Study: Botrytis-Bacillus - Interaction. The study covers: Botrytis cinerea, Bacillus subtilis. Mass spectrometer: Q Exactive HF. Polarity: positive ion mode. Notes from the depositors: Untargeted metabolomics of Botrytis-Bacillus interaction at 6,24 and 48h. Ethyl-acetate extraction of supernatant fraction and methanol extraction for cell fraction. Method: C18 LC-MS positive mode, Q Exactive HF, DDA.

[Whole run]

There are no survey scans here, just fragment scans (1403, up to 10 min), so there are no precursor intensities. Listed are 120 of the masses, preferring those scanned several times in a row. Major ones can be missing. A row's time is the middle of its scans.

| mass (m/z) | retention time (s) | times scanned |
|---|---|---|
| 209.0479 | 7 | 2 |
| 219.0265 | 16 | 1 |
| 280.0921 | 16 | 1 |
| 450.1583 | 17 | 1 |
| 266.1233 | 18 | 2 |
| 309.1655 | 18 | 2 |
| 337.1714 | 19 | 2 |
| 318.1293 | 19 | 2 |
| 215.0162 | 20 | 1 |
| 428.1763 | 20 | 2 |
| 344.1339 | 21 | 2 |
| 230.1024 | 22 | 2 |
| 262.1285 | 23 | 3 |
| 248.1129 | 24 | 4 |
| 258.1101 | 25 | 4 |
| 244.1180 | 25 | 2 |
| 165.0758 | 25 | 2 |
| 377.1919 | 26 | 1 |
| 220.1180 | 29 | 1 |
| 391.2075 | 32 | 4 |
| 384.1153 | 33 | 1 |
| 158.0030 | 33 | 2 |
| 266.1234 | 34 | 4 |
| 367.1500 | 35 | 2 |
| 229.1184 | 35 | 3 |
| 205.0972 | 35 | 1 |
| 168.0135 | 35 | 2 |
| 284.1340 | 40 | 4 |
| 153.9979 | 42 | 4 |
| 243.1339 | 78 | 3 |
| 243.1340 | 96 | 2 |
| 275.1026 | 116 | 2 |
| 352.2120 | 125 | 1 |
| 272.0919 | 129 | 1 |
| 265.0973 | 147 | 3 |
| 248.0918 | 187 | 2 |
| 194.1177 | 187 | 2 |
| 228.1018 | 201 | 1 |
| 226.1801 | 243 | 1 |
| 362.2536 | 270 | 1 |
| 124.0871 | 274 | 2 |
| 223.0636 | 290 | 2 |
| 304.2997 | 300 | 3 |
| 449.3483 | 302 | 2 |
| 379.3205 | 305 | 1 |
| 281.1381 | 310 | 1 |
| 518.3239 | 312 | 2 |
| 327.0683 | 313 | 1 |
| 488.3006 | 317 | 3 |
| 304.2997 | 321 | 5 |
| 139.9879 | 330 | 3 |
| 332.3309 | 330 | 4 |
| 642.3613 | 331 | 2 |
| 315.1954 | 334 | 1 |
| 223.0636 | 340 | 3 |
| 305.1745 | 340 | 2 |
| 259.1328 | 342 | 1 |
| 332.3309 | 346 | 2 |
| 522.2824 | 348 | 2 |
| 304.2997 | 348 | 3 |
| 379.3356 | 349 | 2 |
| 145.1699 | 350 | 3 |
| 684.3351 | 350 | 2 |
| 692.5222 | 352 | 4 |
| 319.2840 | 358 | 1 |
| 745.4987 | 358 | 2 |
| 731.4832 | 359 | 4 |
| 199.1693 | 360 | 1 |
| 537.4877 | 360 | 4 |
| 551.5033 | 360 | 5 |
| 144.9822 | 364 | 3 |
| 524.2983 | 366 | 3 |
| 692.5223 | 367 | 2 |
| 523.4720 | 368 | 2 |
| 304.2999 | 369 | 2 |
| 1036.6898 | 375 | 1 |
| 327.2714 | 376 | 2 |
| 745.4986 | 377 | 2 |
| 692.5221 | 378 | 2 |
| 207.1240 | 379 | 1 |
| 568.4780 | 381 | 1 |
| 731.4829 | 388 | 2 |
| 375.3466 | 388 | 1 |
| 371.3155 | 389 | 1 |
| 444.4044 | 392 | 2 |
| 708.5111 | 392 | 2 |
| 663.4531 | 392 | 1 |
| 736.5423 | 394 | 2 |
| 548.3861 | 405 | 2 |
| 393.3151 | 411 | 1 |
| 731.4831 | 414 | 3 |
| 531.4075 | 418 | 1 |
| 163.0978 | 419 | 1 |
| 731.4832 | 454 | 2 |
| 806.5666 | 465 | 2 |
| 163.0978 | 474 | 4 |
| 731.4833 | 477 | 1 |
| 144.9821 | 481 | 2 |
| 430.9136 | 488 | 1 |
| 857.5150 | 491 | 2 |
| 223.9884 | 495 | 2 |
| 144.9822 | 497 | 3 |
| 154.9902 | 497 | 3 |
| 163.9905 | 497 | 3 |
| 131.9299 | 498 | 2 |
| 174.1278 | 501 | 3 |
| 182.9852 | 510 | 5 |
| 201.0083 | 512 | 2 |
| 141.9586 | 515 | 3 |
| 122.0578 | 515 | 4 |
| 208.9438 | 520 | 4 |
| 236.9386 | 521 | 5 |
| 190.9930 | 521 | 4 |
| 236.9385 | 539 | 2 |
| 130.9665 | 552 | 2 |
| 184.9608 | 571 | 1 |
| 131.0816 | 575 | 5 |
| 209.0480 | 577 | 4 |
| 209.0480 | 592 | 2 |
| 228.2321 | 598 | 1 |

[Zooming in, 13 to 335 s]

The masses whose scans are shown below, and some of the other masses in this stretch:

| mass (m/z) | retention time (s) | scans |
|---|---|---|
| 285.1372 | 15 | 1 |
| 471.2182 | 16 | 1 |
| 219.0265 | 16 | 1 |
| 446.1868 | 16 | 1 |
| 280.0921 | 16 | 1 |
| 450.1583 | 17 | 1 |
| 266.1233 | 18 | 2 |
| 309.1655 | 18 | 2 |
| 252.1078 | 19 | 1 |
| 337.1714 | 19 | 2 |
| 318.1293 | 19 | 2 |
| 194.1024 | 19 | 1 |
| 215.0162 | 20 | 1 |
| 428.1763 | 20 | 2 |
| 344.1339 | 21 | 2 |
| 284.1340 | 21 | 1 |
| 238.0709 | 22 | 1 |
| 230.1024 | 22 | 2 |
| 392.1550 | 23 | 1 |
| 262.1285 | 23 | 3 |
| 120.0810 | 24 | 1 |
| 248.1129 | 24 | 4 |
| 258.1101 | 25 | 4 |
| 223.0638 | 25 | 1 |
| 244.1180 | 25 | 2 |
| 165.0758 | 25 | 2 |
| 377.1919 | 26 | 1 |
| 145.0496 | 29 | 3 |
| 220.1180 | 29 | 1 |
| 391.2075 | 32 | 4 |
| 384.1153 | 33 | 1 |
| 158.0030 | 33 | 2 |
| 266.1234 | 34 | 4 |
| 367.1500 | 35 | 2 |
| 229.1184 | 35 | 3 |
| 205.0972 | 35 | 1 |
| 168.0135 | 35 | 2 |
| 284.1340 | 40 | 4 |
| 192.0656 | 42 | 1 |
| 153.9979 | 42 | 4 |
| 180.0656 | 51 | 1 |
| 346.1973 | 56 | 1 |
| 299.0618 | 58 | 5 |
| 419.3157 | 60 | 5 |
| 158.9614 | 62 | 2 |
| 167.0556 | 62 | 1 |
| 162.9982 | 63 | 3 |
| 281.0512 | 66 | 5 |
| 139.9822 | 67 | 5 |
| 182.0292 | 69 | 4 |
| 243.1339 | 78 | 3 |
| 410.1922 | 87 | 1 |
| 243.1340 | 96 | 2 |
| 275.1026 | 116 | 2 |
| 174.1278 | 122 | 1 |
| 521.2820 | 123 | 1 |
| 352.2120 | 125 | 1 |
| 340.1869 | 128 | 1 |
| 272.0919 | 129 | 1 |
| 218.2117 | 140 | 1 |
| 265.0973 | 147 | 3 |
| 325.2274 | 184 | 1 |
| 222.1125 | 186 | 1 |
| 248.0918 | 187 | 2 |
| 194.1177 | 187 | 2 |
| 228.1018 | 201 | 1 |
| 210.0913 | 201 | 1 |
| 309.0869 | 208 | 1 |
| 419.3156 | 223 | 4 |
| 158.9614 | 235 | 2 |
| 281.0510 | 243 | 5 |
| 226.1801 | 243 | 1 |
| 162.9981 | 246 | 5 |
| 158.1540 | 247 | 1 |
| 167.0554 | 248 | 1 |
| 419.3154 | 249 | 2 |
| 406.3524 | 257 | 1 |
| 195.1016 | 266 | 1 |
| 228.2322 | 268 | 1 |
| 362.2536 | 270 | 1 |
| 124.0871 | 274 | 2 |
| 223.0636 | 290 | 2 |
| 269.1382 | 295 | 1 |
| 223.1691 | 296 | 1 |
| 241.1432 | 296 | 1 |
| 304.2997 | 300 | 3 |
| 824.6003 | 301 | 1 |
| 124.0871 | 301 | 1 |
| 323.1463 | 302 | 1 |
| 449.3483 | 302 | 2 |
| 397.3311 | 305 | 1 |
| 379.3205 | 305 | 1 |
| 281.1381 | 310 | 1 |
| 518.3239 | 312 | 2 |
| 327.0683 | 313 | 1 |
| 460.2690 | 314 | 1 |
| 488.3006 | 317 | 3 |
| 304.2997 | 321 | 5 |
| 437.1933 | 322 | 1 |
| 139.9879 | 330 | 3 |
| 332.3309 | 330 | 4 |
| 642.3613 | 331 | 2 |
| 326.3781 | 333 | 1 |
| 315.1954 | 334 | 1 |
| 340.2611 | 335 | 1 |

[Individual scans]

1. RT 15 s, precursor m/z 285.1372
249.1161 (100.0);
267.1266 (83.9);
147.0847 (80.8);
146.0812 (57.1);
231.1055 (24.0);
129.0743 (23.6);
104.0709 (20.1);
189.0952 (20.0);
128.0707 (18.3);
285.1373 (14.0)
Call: Tentative composition C10H22NO8+. What was isolated is the M+1 isotope of that ion.

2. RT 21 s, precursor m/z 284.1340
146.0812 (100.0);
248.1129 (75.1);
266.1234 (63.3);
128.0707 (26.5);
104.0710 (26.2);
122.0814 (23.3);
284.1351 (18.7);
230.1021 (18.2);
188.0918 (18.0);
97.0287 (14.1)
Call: [M+H]+ of C10H21NO8; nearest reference O=CC(NCC(O)C(O)CO)C(O)C(O)C(O)CO, or a close isomer.
Assigned peaks: 97.0287 C5H5O2+ | 104.0710 C4H10NO2+ (loss of C6H12O6) | 122.0814 C4H12NO3+ (loss of C6H10O5) | 128.0707 C6H10NO2+ | 146.0812 C6H12NO3+ (loss of C4H10O5) | 188.0918 C8H14NO4+ | 230.1021 C10H16NO5+ (loss of 3 H2O) | 248.1129 C10H18NO6+ (loss of 2 H2O) | 266.1234 C10H20NO7+ (loss of H2O) | 284.1351 C10H22NO8+ (precursor)

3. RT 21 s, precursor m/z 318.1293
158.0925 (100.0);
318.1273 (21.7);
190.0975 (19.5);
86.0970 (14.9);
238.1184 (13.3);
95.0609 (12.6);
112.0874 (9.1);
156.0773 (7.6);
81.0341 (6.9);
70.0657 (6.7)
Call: Ion C12H20N3O7+, likely [M+H]+ of C12H19N3O7; structure open.
Structure candidates for C12H19N3O7 [M+H]+, most likely first: <small>D</small>-Fructose-<small>L</small>-histidine, O=C(O)C(Cc1cnc[nH]1)NCC(=O)C(O)C(O)C(O)CO 0.15 | N-(1-Deoxy-1-fructosyl)histidine, O=C(O)C(Cc1c[nH]cn1)NCC1(O)OC(CO)C(O)C1O 0.06 | NC(Cc1cnc[nH]1)C(=O)C(=O)C(O)C(O)C(O)C(O)CO 0.03 | none of these 0.76
Assigned peaks: 70.0657 C4H8N+ | 81.0341 C5H5O+ | 86.0970 C5H12N+ | 95.0609 C5H7N2+ | 112.0874 C5H10N3+ | 156.0773 C6H10N3O2+ (loss of C6H10O5) | 158.0925 C6H12N3O2+ (loss of C6H8O5) | 190.0975 C10H12N3O+ | 238.1184 C11H16N3O3+ (loss of CH4O4) | 318.1273 C12H20N3O7+ (precursor)

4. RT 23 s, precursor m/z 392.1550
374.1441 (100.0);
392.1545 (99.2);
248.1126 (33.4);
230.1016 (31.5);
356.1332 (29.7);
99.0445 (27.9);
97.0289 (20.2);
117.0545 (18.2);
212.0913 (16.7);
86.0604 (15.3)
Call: Tentative composition C16H26NO10+.
Assigned peaks: 86.0604 C4H8NO+ | 97.0289 C5H5O2+ | 99.0445 C5H7O2+ | 117.0545 C5H9O3+ | 212.0913 C10H14NO4+ (loss of C6H12O6) | 248.1126 C10H18NO6+ (loss of C6H8O4) | 374.1441 C16H24NO9+ (loss of H2O) | 392.1545 C16H26NO10+ (precursor)

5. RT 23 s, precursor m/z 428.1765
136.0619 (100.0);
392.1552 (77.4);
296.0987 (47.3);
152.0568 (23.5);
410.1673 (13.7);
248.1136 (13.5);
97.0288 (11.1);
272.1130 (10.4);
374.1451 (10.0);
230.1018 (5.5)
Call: Ion C16H30NO12+, likely [M+H]+ of C16H29NO12; structure open. A better scan would help confirm this.
Assigned peaks: 97.0288 C5H5O2+ | 230.1018 C10H16NO5+ (loss of C6H14O7) | 248.1136 C10H18NO6+ (loss of C6H12O6) | 296.0987 C10H18NO9+ (loss of C6H12O3) | 374.1451 C16H24NO9+ (loss of 3 H2O) | 392.1552 C16H26NO10+ (loss of 2 H2O) | 410.1673 C16H28NO11+ (loss of H2O)

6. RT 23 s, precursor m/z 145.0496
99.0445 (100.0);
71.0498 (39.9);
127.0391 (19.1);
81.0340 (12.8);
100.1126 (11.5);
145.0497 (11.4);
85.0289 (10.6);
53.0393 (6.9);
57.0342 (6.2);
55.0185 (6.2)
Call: The ion is C6H9O4+.
Assigned peaks: 53.0393 C4H5+ (loss of C2H4O4) | 55.0185 C3H3O+ (loss of C3H6O3) | 57.0342 C3H5O+ (loss of C3H4O3) | 71.0498 C4H7O+ (loss of C2H2O3) | 81.0340 C5H5O+ (loss of CH2O2 + H2O) | 85.0289 C4H5O2+ (loss of C2H4O2) | 99.0445 C5H7O2+ (loss of CH2O2) | 127.0391 C6H7O3+ (loss of H2O) | 145.0497 C6H9O4+ (precursor)

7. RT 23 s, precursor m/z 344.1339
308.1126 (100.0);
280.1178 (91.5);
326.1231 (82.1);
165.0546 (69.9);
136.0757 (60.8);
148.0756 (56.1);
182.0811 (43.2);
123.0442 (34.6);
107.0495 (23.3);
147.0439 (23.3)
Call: Ion C15H22NO8+, likely [M+H]+ of C15H21NO8; structure open. Likely class: Carboxylic acids and derivatives.
Structure candidates for C15H21NO8 [M+H]+, most likely first: N-(1-deoxy-fructopyranos-1-yl)-tyrosine betaine, O=C(O)C(Cc1ccc(O)cc1)NCC1(O)OCC(O)C(O)C1O 0.18 | N-Fructosyl tyrosine, O=C(O)C(Cc1ccc(O)cc1)NCC1(O)OC(CO)C(O)C1O 0.17 | O=C(O)C(Cc1ccc(O)cc1)NCC(=O)C(O)C(O)C(O)CO 0.03 | none of these 0.62
Assigned peaks: 107.0495 C7H7O+ | 123.0442 C7H7O2+ | 136.0757 C8H10NO+ | 147.0439 C9H7O2+ (loss of C6H15NO6) | 148.0756 C9H10NO+ (loss of C6H12O7) | 165.0546 C9H9O3+ (loss of C6H13NO5) | 182.0811 C9H12NO3+ (loss of C6H10O5) | 280.1178 C14H18NO5+ (loss of CH2O2 + H2O) | 308.1126 C15H18NO6+ (loss of 2 H2O) | 326.1231 C15H20NO7+ (loss of H2O)

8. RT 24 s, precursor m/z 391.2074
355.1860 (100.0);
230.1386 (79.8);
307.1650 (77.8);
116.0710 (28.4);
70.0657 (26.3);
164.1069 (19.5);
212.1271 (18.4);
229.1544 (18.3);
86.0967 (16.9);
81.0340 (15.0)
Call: Ion C17H31N2O8+, likely [M+H]+ of C17H30N2O8; structure open. Likely class: Carboxylic acids and derivatives.
Structure candidates for C17H30N2O8 [M+H]+, most likely first: CC(C)CC(NCC(=O)C(O)C(O)C(O)CO)C(=O)N1CCCC1C(=O)O (in silico) 0.15 | none of these 0.85
Assigned peaks: 70.0657 C4H8N+ | 81.0340 C5H5O+ | 86.0967 C5H12N+ | 116.0710 C5H10NO2+ | 164.1069 C10H14NO+ | 229.1544 C11H21N2O3+ (loss of C6H10O5) | 230.1386 C11H20NO4+ (loss of C6H11NO4) | 307.1650 C16H23N2O4+ | 355.1860 C17H27N2O6+ (loss of 2 H2O)

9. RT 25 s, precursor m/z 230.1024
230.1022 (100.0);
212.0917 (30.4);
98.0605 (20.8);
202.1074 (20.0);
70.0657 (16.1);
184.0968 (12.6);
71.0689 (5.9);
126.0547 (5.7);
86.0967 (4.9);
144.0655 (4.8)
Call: The ion is C10H16NO5+.
Assigned peaks: 70.0657 C4H8N+ (loss of C6H8O5) | 86.0967 C5H12N+ (loss of C5H4O5) | 98.0605 C5H8NO+ (loss of C5H8O4) | 126.0547 C6H8NO2+ (loss of C4H8O3) | 144.0655 C6H10NO3+ (loss of C4H6O2) | 184.0968 C9H14NO3+ (loss of CH2O2) | 202.1074 C9H16NO4+ (loss of CO) | 212.0917 C10H14NO4+ (loss of H2O) | 230.1022 C10H16NO5+ (precursor)

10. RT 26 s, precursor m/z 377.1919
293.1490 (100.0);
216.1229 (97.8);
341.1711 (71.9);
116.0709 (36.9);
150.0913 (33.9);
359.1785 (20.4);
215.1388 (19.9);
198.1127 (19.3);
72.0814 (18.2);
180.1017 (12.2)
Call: Ion C16H29N2O8+, likely [M+H]+ of C16H28N2O8; structure open. Likely class: Carboxylic acids and derivatives.
Structure candidates for C16H28N2O8 [M+H]+, most likely first: CC(C)C(NCC(=O)C(O)C(O)C(O)CO)C(=O)N1CCCC1C(=O)O (in silico) 0.09 | CC(C)C(NCC1(O)OC(CO)C(O)C1O)C(=O)N1CCCC1C(=O)O (in silico) 0.05 | none of these 0.86
Assigned peaks: 72.0814 C4H10N+ | 116.0709 C5H10NO2+ | 150.0913 C9H12NO+ | 180.1017 C10H14NO2+ (loss of C6H15NO6) | 198.1127 C10H16NO3+ (loss of C6H13NO5) | 215.1388 C10H19N2O3+ (loss of C6H10O5) | 216.1229 C10H18NO4+ (loss of C6H11NO4) | 341.1711 C16H25N2O6+ (loss of 2 H2O)

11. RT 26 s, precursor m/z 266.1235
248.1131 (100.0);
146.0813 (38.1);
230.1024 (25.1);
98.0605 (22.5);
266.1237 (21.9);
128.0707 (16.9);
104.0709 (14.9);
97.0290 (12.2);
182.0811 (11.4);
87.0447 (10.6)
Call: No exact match. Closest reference: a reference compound, O=CC(NCC(O)C(O)CO)C(O)C(O)C(O)CO ([M+H]+ 284.1340), shifted by -18.0106 (-H2O). That gives C10H20NO7+. The formula is firmer than the structure.
Assigned peaks: 87.0447 C4H7O2+ (loss of C6H13NO5) | 97.0290 C5H5O2+ | 98.0605 C5H8NO+ (loss of C5H12O6) | 104.0709 C4H10NO2+ (loss of C6H10O5) | 128.0707 C6H10NO2+ (loss of C4H10O5) | 146.0813 C6H12NO3+ (loss of C4H8O4) | 182.0811 C9H12NO3+ | 230.1024 C10H16NO5+ (loss of 2 H2O) | 248.1131 C10H18NO6+ (loss of H2O) | 266.1237 C10H20NO7+ (precursor)

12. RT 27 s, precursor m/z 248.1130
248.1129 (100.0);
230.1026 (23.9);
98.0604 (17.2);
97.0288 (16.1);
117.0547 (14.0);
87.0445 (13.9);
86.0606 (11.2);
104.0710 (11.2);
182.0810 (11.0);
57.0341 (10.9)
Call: Elutes with scan 2, and together they fit one molecule, C10H21NO8, as [M+H]+ there and [M+H-2H2O]+ here. The ion is then C10H18NO6+.
Assigned peaks: 57.0341 C3H5O+ (loss of C7H13NO5) | 86.0606 C4H8NO+ (loss of C6H10O5) | 87.0445 C4H7O2+ (loss of C6H11NO4) | 97.0288 C5H5O2+ (loss of C5H13NO4) | 98.0604 C5H8NO+ (loss of C5H10O5) | 104.0710 C4H10NO2+ (loss of C6H8O4) | 117.0547 C5H9O3+ (loss of C5H9NO3) | 182.0810 C9H12NO3+ | 230.1026 C10H16NO5+ (loss of H2O) | 248.1129 C10H18NO6+ (precursor)

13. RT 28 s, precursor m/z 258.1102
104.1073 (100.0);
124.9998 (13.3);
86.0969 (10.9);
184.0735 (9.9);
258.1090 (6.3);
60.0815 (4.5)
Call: C8H21NO6P, seen as [M]+. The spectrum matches Glycero-3-phosphocholine, C(C[N+](C)(C)C)OP(=O)(O)OCC(O)CO (MSI level 2). (Lipids and lipid-like molecules > Glycerophospholipids).
Assigned peaks: 60.0815 C3H10N+ (loss of C5H11O6P) | 86.0969 C5H12N+ (loss of C3H9O6P) | 104.1073 C5H14NO+ (loss of C3H7O5P) | 124.9998 C2H6O4P+ (loss of C6H15NO2) | 184.0735 C5H15NO4P+ (loss of C3H6O2) | 258.1090 C8H21NO6P+ (precursor)

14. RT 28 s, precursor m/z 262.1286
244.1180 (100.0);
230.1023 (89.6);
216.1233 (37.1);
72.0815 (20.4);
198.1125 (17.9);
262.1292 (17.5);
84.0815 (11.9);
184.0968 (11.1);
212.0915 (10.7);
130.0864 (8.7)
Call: The ion is C11H20NO6+. Likely class: Carboxylic acids and derivatives.
Assigned peaks: 72.0815 C4H10N+ (loss of C7H10O6) | 84.0815 C5H10N+ (loss of C6H10O6) | 130.0864 C6H12NO2+ (loss of C5H8O4) | 184.0968 C9H14NO3+ (loss of C2H6O3) | 198.1125 C10H16NO3+ (loss of CH2O2 + H2O) | 212.0915 C10H14NO4+ | 216.1233 C10H18NO4+ (loss of CH2O2) | 230.1023 C10H16NO5+ (loss of CH4O) | 244.1180 C11H18NO5+ (loss of H2O) | 262.1292 C11H20NO6+ (precursor)

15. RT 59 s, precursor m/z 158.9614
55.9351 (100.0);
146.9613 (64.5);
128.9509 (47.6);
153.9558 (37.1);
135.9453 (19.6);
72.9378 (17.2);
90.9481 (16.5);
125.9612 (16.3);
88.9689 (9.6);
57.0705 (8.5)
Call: Reads as salt cluster ion.

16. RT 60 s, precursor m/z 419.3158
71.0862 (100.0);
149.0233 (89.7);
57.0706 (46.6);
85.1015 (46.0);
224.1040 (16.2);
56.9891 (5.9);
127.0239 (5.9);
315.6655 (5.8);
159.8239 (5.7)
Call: Ion C26H43O4+, likely [M+H]+ of C26H42O4; structure open. Likely class: Benzene and substituted derivatives.
Assigned peaks: 57.0706 C4H9+ | 71.0862 C5H11+ | 85.1015 C6H13+ | 149.0233 C8H5O3+ | 224.1040 C12H16O4+•

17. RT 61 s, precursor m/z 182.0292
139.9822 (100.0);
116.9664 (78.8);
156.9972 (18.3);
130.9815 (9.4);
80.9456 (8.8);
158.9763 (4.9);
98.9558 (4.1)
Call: Reads as inorganic or metal-containing ion.

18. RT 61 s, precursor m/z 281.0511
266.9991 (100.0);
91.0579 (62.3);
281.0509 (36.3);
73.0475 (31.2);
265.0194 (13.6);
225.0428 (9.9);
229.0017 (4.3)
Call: Reads as siloxane background ion.

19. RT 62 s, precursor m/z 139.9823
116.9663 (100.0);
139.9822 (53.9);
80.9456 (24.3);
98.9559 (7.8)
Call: Reads as inorganic or metal-containing ion.

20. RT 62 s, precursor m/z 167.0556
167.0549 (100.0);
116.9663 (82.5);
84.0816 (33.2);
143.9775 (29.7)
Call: Reads as inorganic or metal-containing ion. A better scan would help confirm this.

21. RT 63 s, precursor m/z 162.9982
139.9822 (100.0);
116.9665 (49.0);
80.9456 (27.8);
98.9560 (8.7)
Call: Reads as inorganic or metal-containing ion.

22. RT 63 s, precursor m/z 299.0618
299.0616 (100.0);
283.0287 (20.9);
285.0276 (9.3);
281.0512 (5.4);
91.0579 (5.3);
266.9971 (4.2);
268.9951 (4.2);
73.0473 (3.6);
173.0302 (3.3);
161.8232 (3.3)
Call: Reads as metal adduct ion.

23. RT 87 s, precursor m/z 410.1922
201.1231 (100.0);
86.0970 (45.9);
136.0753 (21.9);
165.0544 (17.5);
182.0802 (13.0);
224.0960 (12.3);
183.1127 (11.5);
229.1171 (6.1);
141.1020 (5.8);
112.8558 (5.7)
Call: [M+H]+ of C19H27N3O7; a weak lead is Asp-Ile-Tyr, CCC(C)C(NC(=O)C(N)CC(=O)O)C(=O)NC(Cc1ccc(O)cc1)C(=O)O or something close to it. Likely class: Polypeptides.
Structure candidates for C19H27N3O7 [M+H]+, most likely first: Asp-Ile-Tyr, CCC(C)C(NC(=O)C(N)CC(=O)O)C(=O)NC(Cc1ccc(O)cc1)C(=O)O 0.32 | Asp-Leu-Tyr, CC(C)CC(NC(=O)C(N)CC(=O)O)C(=O)NC(Cc1ccc(O)cc1)C(=O)O 0.08 | none of these 0.60
Assigned peaks: 86.0970 C5H12N+ | 136.0753 C8H10NO+ | 141.1020 C7H13N2O+ | 165.0544 C9H9O3+ | 183.1127 C9H15N2O2+ | 201.1231 C9H17N2O3+

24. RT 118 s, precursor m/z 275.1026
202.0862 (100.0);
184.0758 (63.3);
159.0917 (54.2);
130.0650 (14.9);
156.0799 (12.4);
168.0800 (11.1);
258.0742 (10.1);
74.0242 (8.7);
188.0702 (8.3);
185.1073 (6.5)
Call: C14H15N2O4+ fits the precursor's mass; [M+H]+ of C14H14N2O4. Structure not assigned.
Assigned peaks: 74.0242 C2H4NO2+ | 130.0650 C9H8N+ (loss of C5H7NO4) | 159.0917 C10H11N2+ (loss of C4H4O4) | 168.0800 C12H10N+ (loss of C2H5NO4) | 184.0758 C12H10NO+ (loss of C2H5NO3) | 185.1073 C12H13N2+ (loss of C2H2O4) | 188.0702 C11H10NO2+ (loss of C3H5NO2) | 202.0862 C12H12NO2+ (loss of C2H3NO2)

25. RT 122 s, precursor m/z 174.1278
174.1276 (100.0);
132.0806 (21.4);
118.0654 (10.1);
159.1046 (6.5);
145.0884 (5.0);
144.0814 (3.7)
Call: [M+H]+ of 2,2,4-Trimethyl-1,2-dihydroquinoline (C12H15N); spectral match. CC1=CC(C)(C)Nc2ccccc21 Isomers are not excluded. Compound class: Organoheterocyclic compounds > Quinolines and derivatives.
Assigned peaks: 118.0654 C8H8N+ (loss of C4H8) | 132.0806 C9H10N+ (loss of C3H6) | 144.0814 C10H10N+ (loss of C2H6) | 145.0884 C10H11N+• | 159.1046 C11H13N+• | 174.1276 C12H16N+ (precursor)

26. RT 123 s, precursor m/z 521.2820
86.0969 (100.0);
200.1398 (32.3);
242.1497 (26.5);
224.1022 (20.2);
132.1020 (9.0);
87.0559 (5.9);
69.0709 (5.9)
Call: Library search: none. No confident formula. Fragments with one fitting formula: 132.1020 C6H14NO2+, 87.0559 C3H7N2O+, 86.0969 C5H12N+.

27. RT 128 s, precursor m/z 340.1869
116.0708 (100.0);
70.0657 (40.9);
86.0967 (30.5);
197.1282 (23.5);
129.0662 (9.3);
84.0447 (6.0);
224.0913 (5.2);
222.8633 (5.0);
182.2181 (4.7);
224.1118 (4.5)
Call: [M+H]+ of C16H25N3O5; a weak lead is CCC(C)C(NC(=O)C1CCC(=O)N1)C(=O)N1CCCC1C(=O)O or something close to it.
Assigned peaks: 70.0657 C4H8N+ | 84.0447 C4H6NO+ | 86.0967 C5H12N+ | 116.0708 C5H10NO2+ | 129.0662 C5H9N2O2+ | 197.1282 C10H17N2O2+ (loss of C6H9NO3) | 224.0913 C11H14NO4+ (loss of C5H12N2O)

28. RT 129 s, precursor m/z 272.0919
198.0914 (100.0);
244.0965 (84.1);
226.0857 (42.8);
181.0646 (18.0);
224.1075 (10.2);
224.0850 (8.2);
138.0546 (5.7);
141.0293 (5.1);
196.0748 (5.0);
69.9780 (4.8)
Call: The ion is C15H14NO4+. Likely class: Carboxylic acids and derivatives.
Structure candidates for C15H13NO4 [M+H]+, most likely first: O=Cc1ccc2n1C(Cc1ccc(O)cc1)C(=O)OC2 0.10 | none of these 0.90
Assigned peaks: 138.0546 C7H8NO2+ (loss of C8H6O2) | 181.0646 C13H9O+ (loss of C2H5NO3) | 198.0914 C13H12NO+ (loss of C2H2O3) | 226.0857 C14H12NO2+ (loss of CH2O2) | 244.0965 C14H14NO3+ (loss of CO)

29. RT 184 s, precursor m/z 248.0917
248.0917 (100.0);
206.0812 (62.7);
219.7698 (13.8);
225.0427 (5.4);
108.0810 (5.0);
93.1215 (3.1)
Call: The ion is C13H14NO4+. May be an in-source fragment.
Assigned peaks: 108.0810 C7H10N+ (loss of C6H4O4) | 206.0812 C11H12NO3+ (loss of C2H2O) | 248.0917 C13H14NO4+ (precursor)

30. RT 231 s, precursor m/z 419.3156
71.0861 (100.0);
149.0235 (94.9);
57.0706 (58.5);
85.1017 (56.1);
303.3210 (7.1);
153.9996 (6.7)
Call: Ion C26H43O4+, likely [M+H]+ of C26H42O4; structure open. Likely class: Benzene and substituted derivatives.
Assigned peaks: 57.0706 C4H9+ | 71.0861 C5H11+ | 85.1017 C6H13+ | 149.0235 C8H5O3+

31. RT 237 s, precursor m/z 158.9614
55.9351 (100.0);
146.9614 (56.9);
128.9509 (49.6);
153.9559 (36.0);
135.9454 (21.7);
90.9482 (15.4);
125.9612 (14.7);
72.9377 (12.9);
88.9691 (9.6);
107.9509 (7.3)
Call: Reads as salt cluster ion.

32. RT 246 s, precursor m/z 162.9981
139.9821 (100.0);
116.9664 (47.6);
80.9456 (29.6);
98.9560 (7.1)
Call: Reads as inorganic or metal-containing ion.

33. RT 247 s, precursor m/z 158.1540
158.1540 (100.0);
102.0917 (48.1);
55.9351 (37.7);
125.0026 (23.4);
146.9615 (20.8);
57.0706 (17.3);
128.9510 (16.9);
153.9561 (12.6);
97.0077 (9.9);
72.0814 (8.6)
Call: Ion C9H20NO+, likely [M+H]+ of C9H19NO; structure open.

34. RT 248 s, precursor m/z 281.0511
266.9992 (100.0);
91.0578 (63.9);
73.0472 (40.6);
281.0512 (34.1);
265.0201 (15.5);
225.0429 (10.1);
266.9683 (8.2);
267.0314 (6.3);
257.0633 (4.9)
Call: Reads as siloxane background ion.

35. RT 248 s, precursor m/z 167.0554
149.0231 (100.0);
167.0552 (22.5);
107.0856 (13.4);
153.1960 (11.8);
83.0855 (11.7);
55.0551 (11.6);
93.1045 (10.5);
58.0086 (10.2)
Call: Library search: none. No confident formula.

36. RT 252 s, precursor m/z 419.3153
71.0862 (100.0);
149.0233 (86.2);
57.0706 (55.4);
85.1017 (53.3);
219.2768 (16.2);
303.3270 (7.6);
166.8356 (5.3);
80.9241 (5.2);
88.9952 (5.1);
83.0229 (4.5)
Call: Ion C26H43O4+, likely [M+H]+ of C26H42O4; structure open. Likely class: Benzene and substituted derivatives.
Assigned peaks: 57.0706 C4H9+ | 71.0862 C5H11+ | 85.1017 C6H13+ | 149.0233 C8H5O3+

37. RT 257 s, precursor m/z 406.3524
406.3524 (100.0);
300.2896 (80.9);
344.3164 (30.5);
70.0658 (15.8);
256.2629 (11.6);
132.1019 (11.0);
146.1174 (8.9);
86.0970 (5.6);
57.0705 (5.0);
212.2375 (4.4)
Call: [M+H]+ of C22H47NO5; a weak lead is CCCCCCCCCCCCN(CCOCCO)CCOCCOCCO or something close to it. Likely class: Organonitrogen compounds.
Assigned peaks: 57.0705 C4H9+ | 70.0658 C4H8N+ | 86.0970 C5H12N+ | 132.1019 C6H14NO2+ | 146.1174 C7H16NO2+ | 212.2375 C14H30N+ (loss of C8H18O5) | 256.2629 C16H34NO+ (loss of C6H14O4) | 300.2896 C18H38NO2+ (loss of C4H10O3) | 344.3164 C20H42NO3+ (loss of C2H6O2) | 406.3524 C22H48NO5+ (precursor)

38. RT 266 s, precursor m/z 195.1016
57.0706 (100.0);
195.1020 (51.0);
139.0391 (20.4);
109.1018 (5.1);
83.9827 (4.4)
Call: Ion C11H15O3+, likely [M+H]+ of C11H14O3; structure open.
Structure candidates for C11H14O3 [M+H]+, most likely first: Isobutyl salicylate, CC(C)COC(=O)c1ccccc1O 0.31 | none of these 0.69
Assigned peaks: 57.0706 C4H9+ (loss of C7H6O3) | 109.1018 C8H13+ (loss of C3H2O3) | 139.0391 C7H7O3+ (loss of C4H8) | 195.1020 C11H15O3+ (precursor)

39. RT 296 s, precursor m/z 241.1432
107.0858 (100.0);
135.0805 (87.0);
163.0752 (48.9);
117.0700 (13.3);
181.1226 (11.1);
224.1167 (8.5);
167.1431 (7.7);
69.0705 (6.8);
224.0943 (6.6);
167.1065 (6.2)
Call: Ion C13H21O4+, likely [M+H]+ of C13H20O4; structure open.
Assigned peaks: 69.0705 C5H9+ (loss of C8H12O4) | 107.0858 C8H11+ (loss of C5H10O4) | 117.0700 C9H9+ | 135.0805 C9H11O+ (loss of C4H10O3) | 163.0752 C10H11O2+ | 167.1065 C10H15O2+ (loss of C3H6O2) | 167.1431 C11H19O+ (loss of C2H2O3) | 181.1226 C11H17O2+ (loss of C2H4O2)

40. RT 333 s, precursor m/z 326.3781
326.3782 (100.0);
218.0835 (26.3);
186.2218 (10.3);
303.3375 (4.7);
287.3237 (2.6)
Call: The ion is C22H48N+.

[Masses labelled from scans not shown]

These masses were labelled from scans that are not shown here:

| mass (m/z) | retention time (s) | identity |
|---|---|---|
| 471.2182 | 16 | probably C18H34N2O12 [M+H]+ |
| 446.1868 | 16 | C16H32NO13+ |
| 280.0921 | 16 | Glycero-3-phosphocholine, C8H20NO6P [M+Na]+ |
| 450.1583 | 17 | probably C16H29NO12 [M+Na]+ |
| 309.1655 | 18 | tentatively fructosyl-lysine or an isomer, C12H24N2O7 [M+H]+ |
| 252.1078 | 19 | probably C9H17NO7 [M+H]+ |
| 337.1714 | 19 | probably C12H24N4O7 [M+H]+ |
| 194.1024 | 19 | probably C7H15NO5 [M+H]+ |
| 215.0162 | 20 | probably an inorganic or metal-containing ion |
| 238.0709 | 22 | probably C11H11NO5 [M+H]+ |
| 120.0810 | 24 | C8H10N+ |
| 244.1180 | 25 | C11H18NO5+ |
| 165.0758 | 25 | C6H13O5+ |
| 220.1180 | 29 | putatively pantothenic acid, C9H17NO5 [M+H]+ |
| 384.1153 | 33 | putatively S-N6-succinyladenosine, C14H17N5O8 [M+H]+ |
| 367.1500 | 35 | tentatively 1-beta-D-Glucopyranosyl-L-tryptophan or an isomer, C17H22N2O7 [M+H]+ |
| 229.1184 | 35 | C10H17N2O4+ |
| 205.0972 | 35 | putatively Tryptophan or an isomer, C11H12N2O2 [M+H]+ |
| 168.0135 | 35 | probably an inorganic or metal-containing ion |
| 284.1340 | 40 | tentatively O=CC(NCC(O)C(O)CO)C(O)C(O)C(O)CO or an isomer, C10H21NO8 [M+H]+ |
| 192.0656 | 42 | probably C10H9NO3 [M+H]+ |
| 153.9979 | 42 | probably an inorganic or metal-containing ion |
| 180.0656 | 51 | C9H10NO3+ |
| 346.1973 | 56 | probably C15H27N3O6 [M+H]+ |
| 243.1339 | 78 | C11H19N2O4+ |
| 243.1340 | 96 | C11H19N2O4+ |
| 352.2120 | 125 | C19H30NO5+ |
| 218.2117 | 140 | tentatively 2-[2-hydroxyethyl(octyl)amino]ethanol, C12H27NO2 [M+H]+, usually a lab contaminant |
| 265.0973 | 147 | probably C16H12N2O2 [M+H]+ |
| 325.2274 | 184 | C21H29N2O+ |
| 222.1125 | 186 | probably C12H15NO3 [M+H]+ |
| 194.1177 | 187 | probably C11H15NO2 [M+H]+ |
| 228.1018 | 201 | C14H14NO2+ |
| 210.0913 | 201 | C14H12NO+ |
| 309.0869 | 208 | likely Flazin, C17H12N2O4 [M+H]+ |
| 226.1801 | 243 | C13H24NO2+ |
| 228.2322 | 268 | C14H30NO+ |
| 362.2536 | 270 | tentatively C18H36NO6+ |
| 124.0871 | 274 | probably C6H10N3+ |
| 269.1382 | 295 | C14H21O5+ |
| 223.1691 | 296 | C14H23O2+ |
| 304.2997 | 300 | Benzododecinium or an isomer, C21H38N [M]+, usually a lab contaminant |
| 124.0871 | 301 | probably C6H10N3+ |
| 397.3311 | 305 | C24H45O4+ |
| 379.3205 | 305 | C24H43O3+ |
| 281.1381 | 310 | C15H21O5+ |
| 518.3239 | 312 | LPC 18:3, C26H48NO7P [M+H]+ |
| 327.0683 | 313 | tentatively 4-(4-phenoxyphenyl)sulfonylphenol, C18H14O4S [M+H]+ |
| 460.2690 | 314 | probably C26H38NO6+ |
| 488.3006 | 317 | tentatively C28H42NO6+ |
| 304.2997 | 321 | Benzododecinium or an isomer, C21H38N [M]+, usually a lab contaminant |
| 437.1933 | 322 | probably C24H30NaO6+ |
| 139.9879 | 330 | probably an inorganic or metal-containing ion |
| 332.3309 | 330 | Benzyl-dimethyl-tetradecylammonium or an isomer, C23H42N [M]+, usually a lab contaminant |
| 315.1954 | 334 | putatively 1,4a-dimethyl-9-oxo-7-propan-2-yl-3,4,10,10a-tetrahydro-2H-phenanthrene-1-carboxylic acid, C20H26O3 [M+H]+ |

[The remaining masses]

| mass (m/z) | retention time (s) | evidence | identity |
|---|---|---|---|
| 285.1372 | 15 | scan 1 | perhaps an isotope peak of C10H22NO8+ |
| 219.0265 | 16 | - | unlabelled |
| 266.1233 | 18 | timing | probably [M+H-H2O]+ of the molecule that gives 284.1340 (tentatively O=CC(NCC(O)C(O)CO)C(O)C(O)C(O)CO or an isomer) |
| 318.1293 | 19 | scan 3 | probably C12H19N3O7 [M+H]+ |
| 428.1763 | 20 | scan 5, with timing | probably [M+H]+ of the molecule that gives 450.1583 (C16H29NO12) |
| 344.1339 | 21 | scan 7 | probably C15H21NO8 [M+H]+ |
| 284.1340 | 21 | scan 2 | tentatively O=CC(NCC(O)C(O)CO)C(O)C(O)C(O)CO or an isomer, C10H21NO8 [M+H]+ |
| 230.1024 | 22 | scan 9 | C10H16NO5+ |
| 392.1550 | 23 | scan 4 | tentatively C16H26NO10+ |
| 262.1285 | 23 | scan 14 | C11H20NO6+ |
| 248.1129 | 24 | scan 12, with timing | probably [M+H-2H2O]+ of the molecule that gives 284.1340 (tentatively O=CC(NCC(O)C(O)CO)C(O)C(O)C(O)CO or an isomer) |
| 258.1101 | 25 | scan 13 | putatively Glycero-3-phosphocholine, C8H21NO6P [M]+ |
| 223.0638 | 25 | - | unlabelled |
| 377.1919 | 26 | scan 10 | probably C16H28N2O8 [M+H]+ |
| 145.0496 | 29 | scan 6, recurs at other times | C6H9O4+ (perhaps background, or a peak's tail) |
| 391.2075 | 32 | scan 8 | probably C17H30N2O8 [M+H]+ |
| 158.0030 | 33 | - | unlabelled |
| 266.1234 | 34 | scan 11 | C10H20NO7+ |
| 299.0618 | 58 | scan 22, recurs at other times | probably a metal adduct ion (perhaps background, or a peak's tail) |
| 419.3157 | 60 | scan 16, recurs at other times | probably C26H42O4 [M+H]+ (perhaps background, or a peak's tail) |
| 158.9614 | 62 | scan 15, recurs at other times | probably a salt cluster ion (perhaps background, or a peak's tail) |
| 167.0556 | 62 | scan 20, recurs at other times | probably an inorganic or metal-containing ion (perhaps background, or a peak's tail) |
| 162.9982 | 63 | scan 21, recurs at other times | probably an inorganic or metal-containing ion (perhaps background, or a peak's tail) |
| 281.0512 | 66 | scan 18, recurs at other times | probably a siloxane background ion (perhaps background, or a peak's tail) |
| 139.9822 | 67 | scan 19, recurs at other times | probably an inorganic or metal-containing ion (perhaps background, or a peak's tail) |
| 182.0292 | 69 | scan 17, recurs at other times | probably an inorganic or metal-containing ion (perhaps background, or a peak's tail) |
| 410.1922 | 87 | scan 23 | tentatively Asp-Ile-Tyr or an isomer, C19H27N3O7 [M+H]+ |
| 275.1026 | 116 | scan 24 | probably C14H14N2O4 [M+H]+ |
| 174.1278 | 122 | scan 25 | putatively 2,2,4-Trimethyl-1,2-dihydroquinoline, C12H15N [M+H]+, usually a lab contaminant |
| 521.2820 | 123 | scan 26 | unlabelled |
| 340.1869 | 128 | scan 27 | tentatively CCC(C)C(NC(=O)C1CCC(=O)N1)C(=O)N1CCCC1C(=O)O or an isomer, C16H25N3O5 [M+H]+ |
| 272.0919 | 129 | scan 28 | C15H14NO4+ |
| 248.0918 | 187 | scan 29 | probably C13H14NO4+ |
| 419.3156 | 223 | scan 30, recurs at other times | probably C26H42O4 [M+H]+ (perhaps background, or a peak's tail) |
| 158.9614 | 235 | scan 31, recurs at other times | probably a salt cluster ion (perhaps background, or a peak's tail) |
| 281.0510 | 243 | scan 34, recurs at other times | probably a siloxane background ion (perhaps background, or a peak's tail) |
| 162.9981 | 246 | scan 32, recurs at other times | probably an inorganic or metal-containing ion (perhaps background, or a peak's tail) |
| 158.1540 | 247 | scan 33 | probably C9H19NO [M+H]+ |
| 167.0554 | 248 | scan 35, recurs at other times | unlabelled (perhaps background, or a peak's tail) |
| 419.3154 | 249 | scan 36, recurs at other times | probably C26H42O4 [M+H]+ (perhaps background, or a peak's tail) |
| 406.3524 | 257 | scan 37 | tentatively CCCCCCCCCCCCN(CCOCCO)CCOCCOCCO or an isomer, C22H47NO5 [M+H]+, usually a lab contaminant |
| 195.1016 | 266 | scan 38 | probably C11H14O3 [M+H]+ |
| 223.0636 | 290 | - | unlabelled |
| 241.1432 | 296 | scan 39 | probably C13H20O4 [M+H]+ |
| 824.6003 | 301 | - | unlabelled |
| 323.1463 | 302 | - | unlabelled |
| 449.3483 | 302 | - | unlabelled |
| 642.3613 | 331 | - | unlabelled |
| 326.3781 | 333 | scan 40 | probably C22H48N+ |
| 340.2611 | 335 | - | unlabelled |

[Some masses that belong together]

- At 17 s, 2 masses probably come from one molecule, C16H29NO12: 450.1583 [M+Na]+ and 428.1763 [M+H]+.
- At 21 s, 3 masses probably come from one molecule, tentatively O=CC(NCC(O)C(O)CO)C(O)C(O)C(O)CO or an isomer (C10H21NO8): 284.1340 [M+H]+, 266.1233 [M+H-H2O]+ and 248.1129 [M+H-2H2O]+.